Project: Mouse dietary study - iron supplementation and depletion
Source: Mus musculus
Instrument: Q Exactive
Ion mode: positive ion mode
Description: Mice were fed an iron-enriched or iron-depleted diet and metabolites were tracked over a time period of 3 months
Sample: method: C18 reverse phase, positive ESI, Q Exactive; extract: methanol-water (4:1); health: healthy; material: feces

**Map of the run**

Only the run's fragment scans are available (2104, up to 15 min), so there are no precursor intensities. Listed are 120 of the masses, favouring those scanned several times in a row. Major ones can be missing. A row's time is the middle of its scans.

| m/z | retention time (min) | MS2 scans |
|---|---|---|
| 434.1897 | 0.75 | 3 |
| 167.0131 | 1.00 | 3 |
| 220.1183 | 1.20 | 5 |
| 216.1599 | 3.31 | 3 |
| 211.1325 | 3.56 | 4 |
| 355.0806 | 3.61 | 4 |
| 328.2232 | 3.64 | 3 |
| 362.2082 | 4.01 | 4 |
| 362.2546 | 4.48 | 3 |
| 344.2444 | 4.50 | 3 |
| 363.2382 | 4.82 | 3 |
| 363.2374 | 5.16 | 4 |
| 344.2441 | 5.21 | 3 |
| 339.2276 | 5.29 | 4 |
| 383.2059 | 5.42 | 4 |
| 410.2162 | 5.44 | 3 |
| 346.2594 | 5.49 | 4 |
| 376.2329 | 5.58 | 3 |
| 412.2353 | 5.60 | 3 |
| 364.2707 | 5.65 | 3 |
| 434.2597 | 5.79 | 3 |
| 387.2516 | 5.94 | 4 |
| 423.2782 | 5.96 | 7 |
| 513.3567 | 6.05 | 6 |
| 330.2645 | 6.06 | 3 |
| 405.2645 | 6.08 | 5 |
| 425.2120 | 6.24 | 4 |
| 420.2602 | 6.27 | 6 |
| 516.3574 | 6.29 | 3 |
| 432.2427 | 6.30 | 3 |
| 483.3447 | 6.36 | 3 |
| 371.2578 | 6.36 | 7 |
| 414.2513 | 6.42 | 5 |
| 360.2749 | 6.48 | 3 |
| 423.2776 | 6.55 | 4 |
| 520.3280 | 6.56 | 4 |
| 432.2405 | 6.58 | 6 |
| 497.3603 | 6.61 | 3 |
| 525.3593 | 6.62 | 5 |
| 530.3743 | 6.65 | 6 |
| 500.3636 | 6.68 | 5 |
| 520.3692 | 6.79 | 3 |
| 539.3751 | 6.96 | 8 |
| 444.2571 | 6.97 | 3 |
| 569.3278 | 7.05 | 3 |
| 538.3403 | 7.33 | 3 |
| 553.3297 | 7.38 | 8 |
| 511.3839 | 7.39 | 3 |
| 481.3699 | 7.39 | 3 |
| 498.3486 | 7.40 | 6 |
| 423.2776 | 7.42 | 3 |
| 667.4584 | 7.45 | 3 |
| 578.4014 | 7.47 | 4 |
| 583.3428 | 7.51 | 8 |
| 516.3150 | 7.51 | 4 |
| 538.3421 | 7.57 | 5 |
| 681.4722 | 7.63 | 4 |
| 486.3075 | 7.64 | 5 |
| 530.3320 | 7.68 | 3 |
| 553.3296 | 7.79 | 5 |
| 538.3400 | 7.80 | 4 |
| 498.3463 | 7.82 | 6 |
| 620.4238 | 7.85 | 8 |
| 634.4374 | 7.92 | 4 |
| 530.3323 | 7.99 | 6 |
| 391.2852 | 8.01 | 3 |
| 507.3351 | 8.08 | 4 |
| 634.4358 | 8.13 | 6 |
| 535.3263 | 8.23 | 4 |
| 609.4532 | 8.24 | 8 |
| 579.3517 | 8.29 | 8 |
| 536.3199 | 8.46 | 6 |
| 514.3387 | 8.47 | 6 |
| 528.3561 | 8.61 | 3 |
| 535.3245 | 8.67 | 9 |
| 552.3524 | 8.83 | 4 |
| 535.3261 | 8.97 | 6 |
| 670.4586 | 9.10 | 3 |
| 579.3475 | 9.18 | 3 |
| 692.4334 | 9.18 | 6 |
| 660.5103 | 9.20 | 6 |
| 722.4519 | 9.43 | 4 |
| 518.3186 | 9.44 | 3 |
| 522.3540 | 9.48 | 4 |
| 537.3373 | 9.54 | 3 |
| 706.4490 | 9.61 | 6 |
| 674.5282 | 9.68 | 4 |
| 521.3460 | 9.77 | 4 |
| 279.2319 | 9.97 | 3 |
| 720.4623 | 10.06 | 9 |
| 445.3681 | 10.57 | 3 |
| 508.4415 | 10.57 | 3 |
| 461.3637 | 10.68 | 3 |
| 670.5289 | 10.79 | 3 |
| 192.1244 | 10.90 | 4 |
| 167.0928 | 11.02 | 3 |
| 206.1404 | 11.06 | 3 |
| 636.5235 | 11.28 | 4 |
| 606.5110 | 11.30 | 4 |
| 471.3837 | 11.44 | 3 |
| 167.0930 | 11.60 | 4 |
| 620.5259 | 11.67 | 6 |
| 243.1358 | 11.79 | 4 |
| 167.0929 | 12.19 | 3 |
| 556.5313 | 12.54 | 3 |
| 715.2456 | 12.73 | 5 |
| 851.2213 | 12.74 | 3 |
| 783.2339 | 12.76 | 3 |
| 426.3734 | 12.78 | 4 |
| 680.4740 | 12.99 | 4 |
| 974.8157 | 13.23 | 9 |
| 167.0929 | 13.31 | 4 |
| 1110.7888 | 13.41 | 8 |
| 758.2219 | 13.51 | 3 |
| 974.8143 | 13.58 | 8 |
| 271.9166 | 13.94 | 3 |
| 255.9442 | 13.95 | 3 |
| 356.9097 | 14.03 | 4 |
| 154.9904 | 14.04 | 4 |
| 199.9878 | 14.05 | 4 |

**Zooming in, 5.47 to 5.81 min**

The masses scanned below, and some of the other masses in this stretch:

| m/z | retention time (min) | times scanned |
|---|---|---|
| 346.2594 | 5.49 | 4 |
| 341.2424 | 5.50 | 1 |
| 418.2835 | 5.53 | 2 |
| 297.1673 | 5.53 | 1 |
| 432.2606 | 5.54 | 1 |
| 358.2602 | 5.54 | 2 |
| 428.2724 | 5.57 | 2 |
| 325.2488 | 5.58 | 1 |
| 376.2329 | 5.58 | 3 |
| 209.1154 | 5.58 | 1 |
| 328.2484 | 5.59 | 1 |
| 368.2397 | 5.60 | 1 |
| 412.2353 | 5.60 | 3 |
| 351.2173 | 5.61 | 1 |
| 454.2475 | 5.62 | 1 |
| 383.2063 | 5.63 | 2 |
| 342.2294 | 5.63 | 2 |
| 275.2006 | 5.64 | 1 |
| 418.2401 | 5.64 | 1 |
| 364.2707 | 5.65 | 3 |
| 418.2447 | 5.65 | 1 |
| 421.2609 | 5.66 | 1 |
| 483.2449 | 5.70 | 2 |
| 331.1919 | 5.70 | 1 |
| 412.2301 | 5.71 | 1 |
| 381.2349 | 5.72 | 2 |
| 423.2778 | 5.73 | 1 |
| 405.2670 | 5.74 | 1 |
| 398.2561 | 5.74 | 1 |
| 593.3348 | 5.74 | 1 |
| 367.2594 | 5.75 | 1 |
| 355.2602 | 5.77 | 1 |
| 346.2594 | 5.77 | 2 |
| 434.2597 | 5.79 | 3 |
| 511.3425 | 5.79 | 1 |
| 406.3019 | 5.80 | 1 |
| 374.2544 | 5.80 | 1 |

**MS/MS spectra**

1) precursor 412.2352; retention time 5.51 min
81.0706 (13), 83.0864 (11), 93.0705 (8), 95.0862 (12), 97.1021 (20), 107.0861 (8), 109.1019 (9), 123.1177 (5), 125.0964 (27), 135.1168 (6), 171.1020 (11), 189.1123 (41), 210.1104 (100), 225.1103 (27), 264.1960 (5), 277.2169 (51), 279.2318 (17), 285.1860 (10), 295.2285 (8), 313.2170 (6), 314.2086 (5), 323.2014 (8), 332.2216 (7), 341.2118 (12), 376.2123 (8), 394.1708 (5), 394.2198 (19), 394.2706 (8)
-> Low-mass fragments fit 135.1168 C10H15+, 109.1019 C8H13+, 107.0861 C8H11+, 97.1021 C7H13+, 95.0862 C7H11+, 93.0705 C7H9+, 83.0864 C6H11+, 81.0706 C6H9+. Formula candidates: C21H34NO7+ 0.10. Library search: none.

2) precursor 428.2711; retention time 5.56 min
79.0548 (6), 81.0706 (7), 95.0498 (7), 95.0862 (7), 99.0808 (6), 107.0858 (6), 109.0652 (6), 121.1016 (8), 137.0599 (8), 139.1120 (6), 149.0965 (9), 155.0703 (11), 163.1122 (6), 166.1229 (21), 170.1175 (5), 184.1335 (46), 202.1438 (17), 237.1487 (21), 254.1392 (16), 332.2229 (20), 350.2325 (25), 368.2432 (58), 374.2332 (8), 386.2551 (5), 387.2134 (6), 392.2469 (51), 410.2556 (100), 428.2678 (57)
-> Low-mass fragments fit 121.1016 C9H13+, 109.0652 C7H9O+, 107.0858 C8H11+, 99.0808 C6H11O+, 95.0862 C7H11+, 95.0498 C6H7O+, 81.0706 C6H9+, 79.0548 C6H7+. Formula: undetermined. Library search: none.

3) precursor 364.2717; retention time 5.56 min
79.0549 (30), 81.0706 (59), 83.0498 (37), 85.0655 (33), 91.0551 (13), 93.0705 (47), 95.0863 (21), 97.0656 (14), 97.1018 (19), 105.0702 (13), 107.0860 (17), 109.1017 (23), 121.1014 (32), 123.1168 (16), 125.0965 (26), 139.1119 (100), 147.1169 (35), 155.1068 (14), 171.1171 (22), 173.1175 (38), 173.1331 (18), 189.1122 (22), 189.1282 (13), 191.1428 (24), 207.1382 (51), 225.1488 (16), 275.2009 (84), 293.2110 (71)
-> Tentatively the lipid FA 18:1;O4 (C18H34O6, [M+NH4]+).
Fragment ions:
- m/z 79.0549 C6H7+
- m/z 81.0706 C6H9+
- m/z 83.0498 C5H7O+
- m/z 85.0655 C5H9O+
- m/z 91.0551 C7H7+
- m/z 93.0705 C7H9+
- m/z 95.0863 C7H11+
- m/z 97.0656 C6H9O+
- m/z 97.1018 C7H13+
- m/z 105.0702 C8H9+
- m/z 107.0860 C8H11+
- m/z 109.1017 C8H13+
- m/z 121.1014 C9H13+
- m/z 123.1168 C9H15+
- m/z 125.0965 C8H13O+
- m/z 139.1119 C9H15O+
- m/z 147.1169 C11H15+
- m/z 155.1068 C9H15O2+
- m/z 171.1171 C13H15+
- m/z 173.1175 C9H17O3+ (loss of C9H21NO3)
- m/z 173.1331 C13H17+
- m/z 189.1122 C9H17O4+ (loss of C9H21NO2)
- m/z 189.1282 C13H17O+
- m/z 191.1428 C13H19O+
- m/z 275.2009 C18H27O2+
- m/z 293.2110 C18H29O3+

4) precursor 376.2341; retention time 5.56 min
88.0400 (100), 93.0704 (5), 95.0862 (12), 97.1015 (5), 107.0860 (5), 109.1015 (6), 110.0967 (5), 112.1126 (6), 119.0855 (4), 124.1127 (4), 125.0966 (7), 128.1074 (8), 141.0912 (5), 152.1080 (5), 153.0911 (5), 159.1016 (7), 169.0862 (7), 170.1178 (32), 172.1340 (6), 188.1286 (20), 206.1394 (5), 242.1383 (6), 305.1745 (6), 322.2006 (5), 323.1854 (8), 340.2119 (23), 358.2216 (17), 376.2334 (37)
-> C18H34NO7+ fits the precursor's mass; [M+H]+ of C18H33NO7. Structure not assigned.
Fragment ions:
- m/z 88.0400 C3H6NO2+
- m/z 93.0704 C7H9+
- m/z 95.0862 C7H11+
- m/z 97.1015 C7H13+
- m/z 107.0860 C8H11+
- m/z 109.1015 C8H13+
- m/z 110.0967 C7H12N+
- m/z 112.1126 C7H14N+
- m/z 119.0855 C9H11+
- m/z 124.1127 C8H14N+
- m/z 125.0966 C8H13O+
- m/z 128.1074 C7H14NO+
- m/z 141.0912 C8H13O2+
- m/z 152.1080 C9H14NO+
- m/z 153.0911 C9H13O2+
- m/z 159.1016 C8H15O3+
- m/z 169.0862 C9H13O3+
- m/z 170.1178 C9H16NO2+
- m/z 172.1340 C9H18NO2+
- m/z 188.1286 C9H18NO3+ (loss of C9H16O4)
- m/z 206.1394 C9H20NO4+ (loss of C9H14O3)
- m/z 242.1383 C12H20NO4+ (loss of C6H14O3)
- m/z 305.1745 C18H25O4+
- m/z 323.1854 C18H27O5+ (loss of 2 H2O + NH3)
- m/z 340.2119 C18H30NO5+ (loss of 2 H2O)
- m/z 376.2334 C18H34NO7+ (precursor)

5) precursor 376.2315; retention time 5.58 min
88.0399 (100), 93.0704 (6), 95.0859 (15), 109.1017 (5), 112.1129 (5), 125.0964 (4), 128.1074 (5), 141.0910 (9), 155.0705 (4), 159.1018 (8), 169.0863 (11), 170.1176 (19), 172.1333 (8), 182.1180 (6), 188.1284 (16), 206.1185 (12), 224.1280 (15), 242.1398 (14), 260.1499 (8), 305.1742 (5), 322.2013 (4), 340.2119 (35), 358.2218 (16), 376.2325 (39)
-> Mass differences fit H2O to 358.2218, 2 H2O to 340.2119. Formula candidates: C18H34NO7+ 0.69. The first would be C18H33NO7 as [M+H]+. If C18H34NO7+: assigned ions: 340.2119 C18H30NO5+, 322.2013 C18H28NO4+, 260.1499 C12H22NO5+, 242.1398 C12H20NO4+, 206.1185 C12H16NO2+, 188.1284 C9H18NO3+, 182.1180 C10H16NO2+, 172.1333 C9H18NO2+, 170.1176 C9H16NO2+, 169.0863 C9H13O3+, 159.1018 C8H15O3+, 155.0705 C8H11O3+, 141.0910 C8H13O2+, 128.1074 C7H14NO+, 125.0964 C8H13O+, 112.1129 C7H14N+, 109.1017 C8H13+, 95.0859 C7H11+, 93.0704 C7H9+, 88.0399 C3H6NO2+. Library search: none.

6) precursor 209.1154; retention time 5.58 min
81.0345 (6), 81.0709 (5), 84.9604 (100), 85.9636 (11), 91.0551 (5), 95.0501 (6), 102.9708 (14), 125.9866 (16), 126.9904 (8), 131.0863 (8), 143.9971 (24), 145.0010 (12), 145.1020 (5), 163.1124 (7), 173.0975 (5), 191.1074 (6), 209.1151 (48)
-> Tentative composition C12H17O3+. Much of the strong signal is not assigned to this ion.

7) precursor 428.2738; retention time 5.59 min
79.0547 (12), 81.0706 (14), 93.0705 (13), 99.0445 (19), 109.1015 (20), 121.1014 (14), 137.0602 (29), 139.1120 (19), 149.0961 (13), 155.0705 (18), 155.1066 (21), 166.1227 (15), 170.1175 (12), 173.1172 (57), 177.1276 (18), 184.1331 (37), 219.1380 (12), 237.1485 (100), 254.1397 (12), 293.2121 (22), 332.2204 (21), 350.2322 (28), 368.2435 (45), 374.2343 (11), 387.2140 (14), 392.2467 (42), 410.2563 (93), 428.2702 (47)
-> Low-mass fragments fit 121.1014 C9H13+, 109.1015 C8H13+, 99.0445 C5H7O2+, 93.0705 C7H9+, 81.0706 C6H9+, 79.0547 C6H7+. Formula: undetermined. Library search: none.

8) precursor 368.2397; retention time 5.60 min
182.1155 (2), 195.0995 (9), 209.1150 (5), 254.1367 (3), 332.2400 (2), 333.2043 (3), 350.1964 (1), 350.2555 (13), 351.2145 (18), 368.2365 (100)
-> Mass differences fit NH3 to 351.2145, H2O + NH3 to 333.2043. Formula: undetermined. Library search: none.

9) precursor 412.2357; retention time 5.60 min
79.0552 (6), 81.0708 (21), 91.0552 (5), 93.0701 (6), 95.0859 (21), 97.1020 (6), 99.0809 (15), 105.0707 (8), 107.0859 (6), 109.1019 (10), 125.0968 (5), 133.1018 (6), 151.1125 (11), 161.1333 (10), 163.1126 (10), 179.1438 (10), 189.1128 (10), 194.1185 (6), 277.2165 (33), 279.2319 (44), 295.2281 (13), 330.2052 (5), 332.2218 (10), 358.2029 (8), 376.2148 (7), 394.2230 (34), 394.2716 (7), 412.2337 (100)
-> Mass differences fit 2 H2O to 376.2148. Low-mass fragments fit 163.1126 C11H15O+, 161.1333 C12H17+, 151.1125 C10H15O+, 133.1018 C10H13+, 125.0968 C8H13O+, 109.1019 C8H13+, 107.0859 C8H11+, 105.0707 C8H9+, 99.0809 C6H11O+, 97.1020 C7H13+, 95.0859 C7H11+, 93.0701 C7H9+, 91.0552 C7H7+, 81.0708 C6H9+, 79.0552 C6H7+. Formula: undetermined. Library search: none.

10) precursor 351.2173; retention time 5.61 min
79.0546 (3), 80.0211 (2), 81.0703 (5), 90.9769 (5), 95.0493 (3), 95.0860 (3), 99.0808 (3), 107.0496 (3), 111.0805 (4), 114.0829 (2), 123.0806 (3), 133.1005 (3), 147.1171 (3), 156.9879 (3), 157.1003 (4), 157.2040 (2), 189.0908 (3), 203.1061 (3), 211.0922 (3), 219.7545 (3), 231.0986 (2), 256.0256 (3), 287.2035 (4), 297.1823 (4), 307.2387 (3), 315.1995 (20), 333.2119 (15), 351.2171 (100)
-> Ion formula C20H31O5+; adduct and structure open.

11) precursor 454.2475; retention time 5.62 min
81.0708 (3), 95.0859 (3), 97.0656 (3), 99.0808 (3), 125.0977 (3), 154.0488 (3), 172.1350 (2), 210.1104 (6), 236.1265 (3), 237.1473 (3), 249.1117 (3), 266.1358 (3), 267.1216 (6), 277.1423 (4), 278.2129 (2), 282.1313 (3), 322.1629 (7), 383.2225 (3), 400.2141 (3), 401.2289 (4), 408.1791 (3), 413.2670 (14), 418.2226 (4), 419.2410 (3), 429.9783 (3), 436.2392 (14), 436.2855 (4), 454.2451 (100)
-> Mass differences fit H2O to 436.2392. Low-mass fragments fit 99.0808 C6H11O+, 97.0656 C6H9O+, 95.0859 C7H11+, 81.0708 C6H9+. Formula: undetermined. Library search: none.

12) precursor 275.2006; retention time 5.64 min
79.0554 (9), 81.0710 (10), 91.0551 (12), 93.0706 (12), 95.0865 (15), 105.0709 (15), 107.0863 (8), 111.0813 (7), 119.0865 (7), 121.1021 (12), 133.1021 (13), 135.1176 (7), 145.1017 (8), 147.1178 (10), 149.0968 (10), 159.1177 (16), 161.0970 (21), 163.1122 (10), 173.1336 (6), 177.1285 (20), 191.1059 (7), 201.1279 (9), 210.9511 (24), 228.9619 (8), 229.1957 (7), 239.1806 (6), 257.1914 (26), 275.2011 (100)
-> Ion formula C18H27O2+; adduct and structure open.
Fragment ions:
- m/z 79.0554 C6H7+ (loss of C12H20O2)
- m/z 81.0710 C6H9+ (loss of C12H18O2)
- m/z 91.0551 C7H7+ (loss of C11H20O2)
- m/z 93.0706 C7H9+ (loss of C11H18O2)
- m/z 95.0865 C7H11+ (loss of C11H16O2)
- m/z 105.0709 C8H9+ (loss of C10H18O2)
- m/z 107.0863 C8H11+ (loss of C10H16O2)
- m/z 111.0813 C7H11O+ (loss of C11H16O)
- m/z 119.0865 C9H11+ (loss of C9H16O2)
- m/z 121.1021 C9H13+ (loss of C9H14O2)
- m/z 133.1021 C10H13+ (loss of C8H14O2)
- m/z 135.1176 C10H15+ (loss of C8H12O2)
- m/z 145.1017 C11H13+ (loss of C7H14O2)
- m/z 147.1178 C11H15+ (loss of C7H12O2)
- m/z 149.0968 C10H13O+ (loss of C8H14O)
- m/z 159.1177 C12H15+ (loss of C6H12O2)
- m/z 161.0970 C11H13O+ (loss of C7H14O)
- m/z 163.1122 C11H15O+ (loss of C7H12O)
- m/z 173.1336 C13H17+ (loss of C5H10O2)
- m/z 177.1285 C12H17O+ (loss of C6H10O)
- m/z 201.1279 C14H17O+ (loss of C4H10O)
- m/z 229.1957 C17H25+ (loss of CH2O2)
- m/z 239.1806 C18H23+ (loss of 2 H2O)
- m/z 257.1914 C18H25O+ (loss of H2O)
- m/z 275.2011 C18H27O2+ (precursor)

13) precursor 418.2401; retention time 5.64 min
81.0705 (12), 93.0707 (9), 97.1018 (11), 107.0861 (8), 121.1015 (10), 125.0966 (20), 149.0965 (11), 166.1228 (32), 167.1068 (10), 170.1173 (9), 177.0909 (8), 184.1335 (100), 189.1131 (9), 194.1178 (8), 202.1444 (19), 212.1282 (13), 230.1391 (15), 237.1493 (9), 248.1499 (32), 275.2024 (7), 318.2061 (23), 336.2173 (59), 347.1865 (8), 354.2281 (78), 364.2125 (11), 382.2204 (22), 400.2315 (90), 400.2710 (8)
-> Mass differences fit H2O to 400.2315, 2 H2O to 382.2204. Formula candidates: C18H37NNaO8+ 0.50; C24H36NO3S+ 0.16. The first would be C18H37NO8 as [M+Na]+. If C18H37NNaO8+: fragment formulas: 400.2315 C18H35NNaO7+, 354.2281 C17H33NNaO5+, 248.1499 C11H22NO5+, 230.1391 C11H20NO4+, 212.1282 C11H18NO3+, 202.1444 C10H20NO3+, 194.1178 C11H16NO2+, 189.1131 C9H17O4+, 184.1335 C10H18NO2+, 177.0909 C11H13O2+, 170.1173 C9H16NO2+, 167.1068 C10H15O2+, 166.1228 C10H16NO+, 149.0965 C10H13O+, 125.0966 C8H13O+, 121.1015 C9H13+, 107.0861 C8H11+, 97.1018 C7H13+, 93.0707 C7H9+, 81.0705 C6H9+. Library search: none.

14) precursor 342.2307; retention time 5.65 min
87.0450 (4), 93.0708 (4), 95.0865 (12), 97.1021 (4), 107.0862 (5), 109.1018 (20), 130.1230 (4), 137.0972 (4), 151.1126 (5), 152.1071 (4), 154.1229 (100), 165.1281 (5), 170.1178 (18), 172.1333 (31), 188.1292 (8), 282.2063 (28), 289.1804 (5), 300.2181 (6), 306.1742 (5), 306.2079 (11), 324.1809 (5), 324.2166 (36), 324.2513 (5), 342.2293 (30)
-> Low-mass fragments fit 109.1018 C8H13+, 95.0865 C7H11+. Formula: undetermined. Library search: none.

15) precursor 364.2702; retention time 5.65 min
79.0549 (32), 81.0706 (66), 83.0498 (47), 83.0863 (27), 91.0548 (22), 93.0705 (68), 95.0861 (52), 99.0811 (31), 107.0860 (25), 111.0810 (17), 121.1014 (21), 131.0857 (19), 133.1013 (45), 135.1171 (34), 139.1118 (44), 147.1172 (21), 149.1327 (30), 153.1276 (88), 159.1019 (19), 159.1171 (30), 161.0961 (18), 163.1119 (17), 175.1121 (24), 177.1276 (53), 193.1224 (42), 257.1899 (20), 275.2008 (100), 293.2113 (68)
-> Tentatively the lipid FA 18:1;O4 (C18H34O6, [M+NH4]+).
Fragment ions:
- m/z 79.0549 C6H7+
- m/z 81.0706 C6H9+
- m/z 83.0498 C5H7O+
- m/z 83.0863 C6H11+
- m/z 91.0548 C7H7+
- m/z 93.0705 C7H9+
- m/z 95.0861 C7H11+
- m/z 99.0811 C6H11O+
- m/z 107.0860 C8H11+
- m/z 111.0810 C7H11O+
- m/z 121.1014 C9H13+
- m/z 131.0857 C10H11+
- m/z 133.1013 C10H13+
- m/z 135.1171 C10H15+
- m/z 139.1118 C9H15O+
- m/z 147.1172 C11H15+
- m/z 149.1327 C11H17+
- m/z 153.1276 C10H17O+
- m/z 159.1019 C8H15O3+
- m/z 159.1171 C12H15+
- m/z 161.0961 C11H13O+
- m/z 163.1119 C11H15O+
- m/z 175.1121 C12H15O+
- m/z 177.1276 C12H17O+
- m/z 193.1224 C12H17O2+
- m/z 275.2008 C18H27O2+
- m/z 293.2113 C18H29O3+

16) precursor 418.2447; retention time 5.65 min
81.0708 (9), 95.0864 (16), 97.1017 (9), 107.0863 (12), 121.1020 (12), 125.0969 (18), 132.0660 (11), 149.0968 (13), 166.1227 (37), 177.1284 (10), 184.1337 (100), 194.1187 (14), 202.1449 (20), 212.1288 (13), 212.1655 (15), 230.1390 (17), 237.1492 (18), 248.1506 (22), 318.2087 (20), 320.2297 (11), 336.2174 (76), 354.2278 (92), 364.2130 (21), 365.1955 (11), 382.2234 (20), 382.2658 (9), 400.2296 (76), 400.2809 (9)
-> Tentative composition C20H36NO8+.
Fragment ions:
- m/z 81.0708 C6H9+
- m/z 95.0864 C7H11+
- m/z 97.1017 C7H13+
- m/z 107.0863 C8H11+
- m/z 121.1020 C9H13+
- m/z 125.0969 C8H13O+
- m/z 132.0660 C5H10NO3+
- m/z 149.0968 C10H13O+
- m/z 166.1227 C10H16NO+
- m/z 177.1284 C12H17O+
- m/z 184.1337 C10H18NO2+
- m/z 194.1187 C11H16NO2+
- m/z 202.1449 C10H20NO3+
- m/z 212.1288 C11H18NO3+
- m/z 212.1655 C12H22NO2+
- m/z 230.1390 C11H20NO4+ (loss of C9H16O4)
- m/z 237.1492 C14H21O3+ (loss of C6H15NO5)
- m/z 248.1506 C11H22NO5+ (loss of C9H14O3)
- m/z 318.2087 C19H28NO3+
- m/z 336.2174 C19H30NO4+
- m/z 354.2278 C19H32NO5+ (loss of CH2O2 + H2O)
- m/z 364.2130 C20H30NO5+ (loss of 3 H2O)
- m/z 365.1955 C20H29O6+ (loss of 2 H2O + NH3)
- m/z 382.2234 C20H32NO6+ (loss of 2 H2O)

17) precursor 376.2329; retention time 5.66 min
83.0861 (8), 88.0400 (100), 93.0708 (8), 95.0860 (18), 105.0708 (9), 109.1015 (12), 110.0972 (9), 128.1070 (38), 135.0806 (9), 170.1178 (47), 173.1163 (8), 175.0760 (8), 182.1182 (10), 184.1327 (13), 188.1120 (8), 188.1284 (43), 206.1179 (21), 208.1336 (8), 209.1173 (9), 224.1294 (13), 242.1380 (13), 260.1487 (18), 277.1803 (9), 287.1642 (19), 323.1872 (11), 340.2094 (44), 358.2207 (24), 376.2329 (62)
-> Formula candidates: C16H35NNaO7+ 0.73. The first would be C16H35NO7 as [M+Na]+. If C16H35NNaO7+: assigned product ions: 358.2207 C16H33NNaO6+, 260.1487 C10H23NNaO5+, 242.1380 C10H21NNaO4+, 206.1179 C12H16NO2+, 188.1284 C9H18NO3+, 182.1182 C10H16NO2+, 175.0760 C11H11O2+, 170.1178 C9H16NO2+, 135.0806 C9H11O+, 128.1070 C7H14NO+, 110.0972 C7H12N+, 109.1015 C8H13+, 105.0708 C8H9+, 95.0860 C7H11+, 93.0708 C7H9+, 88.0400 C3H6NO2+, 83.0861 C6H11+. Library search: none.

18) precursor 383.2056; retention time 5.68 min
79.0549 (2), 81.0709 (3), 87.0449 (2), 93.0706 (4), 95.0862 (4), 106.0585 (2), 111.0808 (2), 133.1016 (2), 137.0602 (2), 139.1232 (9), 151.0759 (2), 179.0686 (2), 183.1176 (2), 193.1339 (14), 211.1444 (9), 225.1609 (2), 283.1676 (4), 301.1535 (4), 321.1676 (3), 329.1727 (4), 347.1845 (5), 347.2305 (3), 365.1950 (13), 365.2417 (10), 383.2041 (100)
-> Mass differences fit H2O to 365.1950, HCl to 347.2305, 2 H2O to 347.1845. Low-mass fragments fit 139.1232 C8H15N2+, 133.1016 C10H13+, 95.0862 C7H11+, 93.0706 C7H9+, 87.0449 C4H7O2+, 81.0709 C6H9+, 79.0549 C6H7+. Formula: undetermined. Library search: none.

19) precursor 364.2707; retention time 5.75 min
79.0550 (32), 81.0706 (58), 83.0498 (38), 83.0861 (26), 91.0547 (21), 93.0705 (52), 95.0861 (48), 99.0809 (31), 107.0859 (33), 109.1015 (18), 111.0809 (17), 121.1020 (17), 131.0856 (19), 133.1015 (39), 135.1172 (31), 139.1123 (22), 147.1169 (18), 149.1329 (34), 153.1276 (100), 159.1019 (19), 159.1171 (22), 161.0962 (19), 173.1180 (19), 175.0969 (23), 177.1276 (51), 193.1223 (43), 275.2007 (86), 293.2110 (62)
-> Tentatively the lipid FA 18:1;O4 (C18H34O6, [M+NH4]+).
Fragment ions:
- m/z 79.0550 C6H7+
- m/z 81.0706 C6H9+
- m/z 83.0498 C5H7O+
- m/z 83.0861 C6H11+
- m/z 91.0547 C7H7+
- m/z 93.0705 C7H9+
- m/z 95.0861 C7H11+
- m/z 99.0809 C6H11O+
- m/z 107.0859 C8H11+
- m/z 109.1015 C8H13+
- m/z 111.0809 C7H11O+
- m/z 121.1020 C9H13+
- m/z 131.0856 C10H11+
- m/z 133.1015 C10H13+
- m/z 135.1172 C10H15+
- m/z 139.1123 C9H15O+
- m/z 147.1169 C11H15+
- m/z 149.1329 C11H17+
- m/z 153.1276 C10H17O+
- m/z 159.1019 C8H15O3+
- m/z 159.1171 C12H15+
- m/z 161.0962 C11H13O+
- m/z 173.1180 C9H17O3+ (loss of C9H21NO3)
- m/z 175.0969 C8H15O4+ (loss of C10H23NO2)
- m/z 177.1276 C12H17O+
- m/z 193.1223 C12H17O2+
- m/z 275.2007 C18H27O2+
- m/z 293.2110 C18H29O3+

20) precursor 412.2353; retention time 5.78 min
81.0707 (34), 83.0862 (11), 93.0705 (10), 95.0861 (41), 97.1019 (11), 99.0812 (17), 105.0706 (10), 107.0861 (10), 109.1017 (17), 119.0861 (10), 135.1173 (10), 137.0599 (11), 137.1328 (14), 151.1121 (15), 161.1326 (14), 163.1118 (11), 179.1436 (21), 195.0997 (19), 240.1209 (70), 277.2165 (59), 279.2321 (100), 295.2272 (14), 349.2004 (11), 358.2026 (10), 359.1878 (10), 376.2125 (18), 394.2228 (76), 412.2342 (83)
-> Formula candidates: C21H34NO7+ 0.66. If C21H34NO7+: fragments: 394.2228 C21H32NO6+, 376.2125 C21H30NO5+, 359.1878 C21H27O5+, 358.2026 C21H28NO4+, 295.2272 C18H31O3+, 279.2321 C18H31O2+, 277.2165 C18H29O2+, 179.1436 C12H19O+, 163.1118 C11H15O+, 161.1326 C12H17+, 151.1121 C10H15O+, 137.1328 C10H17+, 137.0599 C8H9O2+, 135.1173 C10H15+, 119.0861 C9H11+, 109.1017 C8H13+, 107.0861 C8H11+, 105.0706 C8H9+, 99.0812 C6H11O+, 97.1019 C7H13+, 95.0861 C7H11+, 93.0705 C7H9+, 83.0862 C6H11+, 81.0707 C6H9+. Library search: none.

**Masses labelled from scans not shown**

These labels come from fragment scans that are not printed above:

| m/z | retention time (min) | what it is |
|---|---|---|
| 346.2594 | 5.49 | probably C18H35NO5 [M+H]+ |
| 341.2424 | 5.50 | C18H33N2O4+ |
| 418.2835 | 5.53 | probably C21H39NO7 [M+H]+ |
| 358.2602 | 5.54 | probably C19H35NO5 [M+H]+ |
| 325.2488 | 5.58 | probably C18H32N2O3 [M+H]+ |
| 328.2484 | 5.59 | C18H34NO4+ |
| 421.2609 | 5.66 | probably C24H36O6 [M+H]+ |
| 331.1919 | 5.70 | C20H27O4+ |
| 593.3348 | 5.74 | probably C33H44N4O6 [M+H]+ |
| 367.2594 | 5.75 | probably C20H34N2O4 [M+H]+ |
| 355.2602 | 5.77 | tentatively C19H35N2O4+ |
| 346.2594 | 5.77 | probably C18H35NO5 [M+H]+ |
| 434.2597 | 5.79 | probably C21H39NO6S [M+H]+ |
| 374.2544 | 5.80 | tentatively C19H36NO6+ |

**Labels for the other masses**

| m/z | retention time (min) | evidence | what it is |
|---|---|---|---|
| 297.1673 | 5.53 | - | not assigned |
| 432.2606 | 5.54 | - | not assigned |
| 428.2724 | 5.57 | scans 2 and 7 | not assigned |
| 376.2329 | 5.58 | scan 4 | probably C18H33NO7 [M+H]+ |
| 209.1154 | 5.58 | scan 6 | tentatively C12H17O3+ (the spectrum may be mixed) |
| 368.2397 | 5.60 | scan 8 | not assigned |
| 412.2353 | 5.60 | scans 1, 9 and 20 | not assigned |
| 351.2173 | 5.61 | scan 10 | probably C20H31O5+ |
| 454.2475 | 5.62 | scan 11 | not assigned |
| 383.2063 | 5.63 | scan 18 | not assigned |
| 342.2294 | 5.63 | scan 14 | not assigned |
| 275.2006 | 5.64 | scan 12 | C18H27O2+ |
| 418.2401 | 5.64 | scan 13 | not assigned |
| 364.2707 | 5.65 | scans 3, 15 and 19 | tentatively FA 18:1;O4, C18H34O6 [M+NH4]+ |
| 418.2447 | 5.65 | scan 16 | tentatively C20H36NO8+ |
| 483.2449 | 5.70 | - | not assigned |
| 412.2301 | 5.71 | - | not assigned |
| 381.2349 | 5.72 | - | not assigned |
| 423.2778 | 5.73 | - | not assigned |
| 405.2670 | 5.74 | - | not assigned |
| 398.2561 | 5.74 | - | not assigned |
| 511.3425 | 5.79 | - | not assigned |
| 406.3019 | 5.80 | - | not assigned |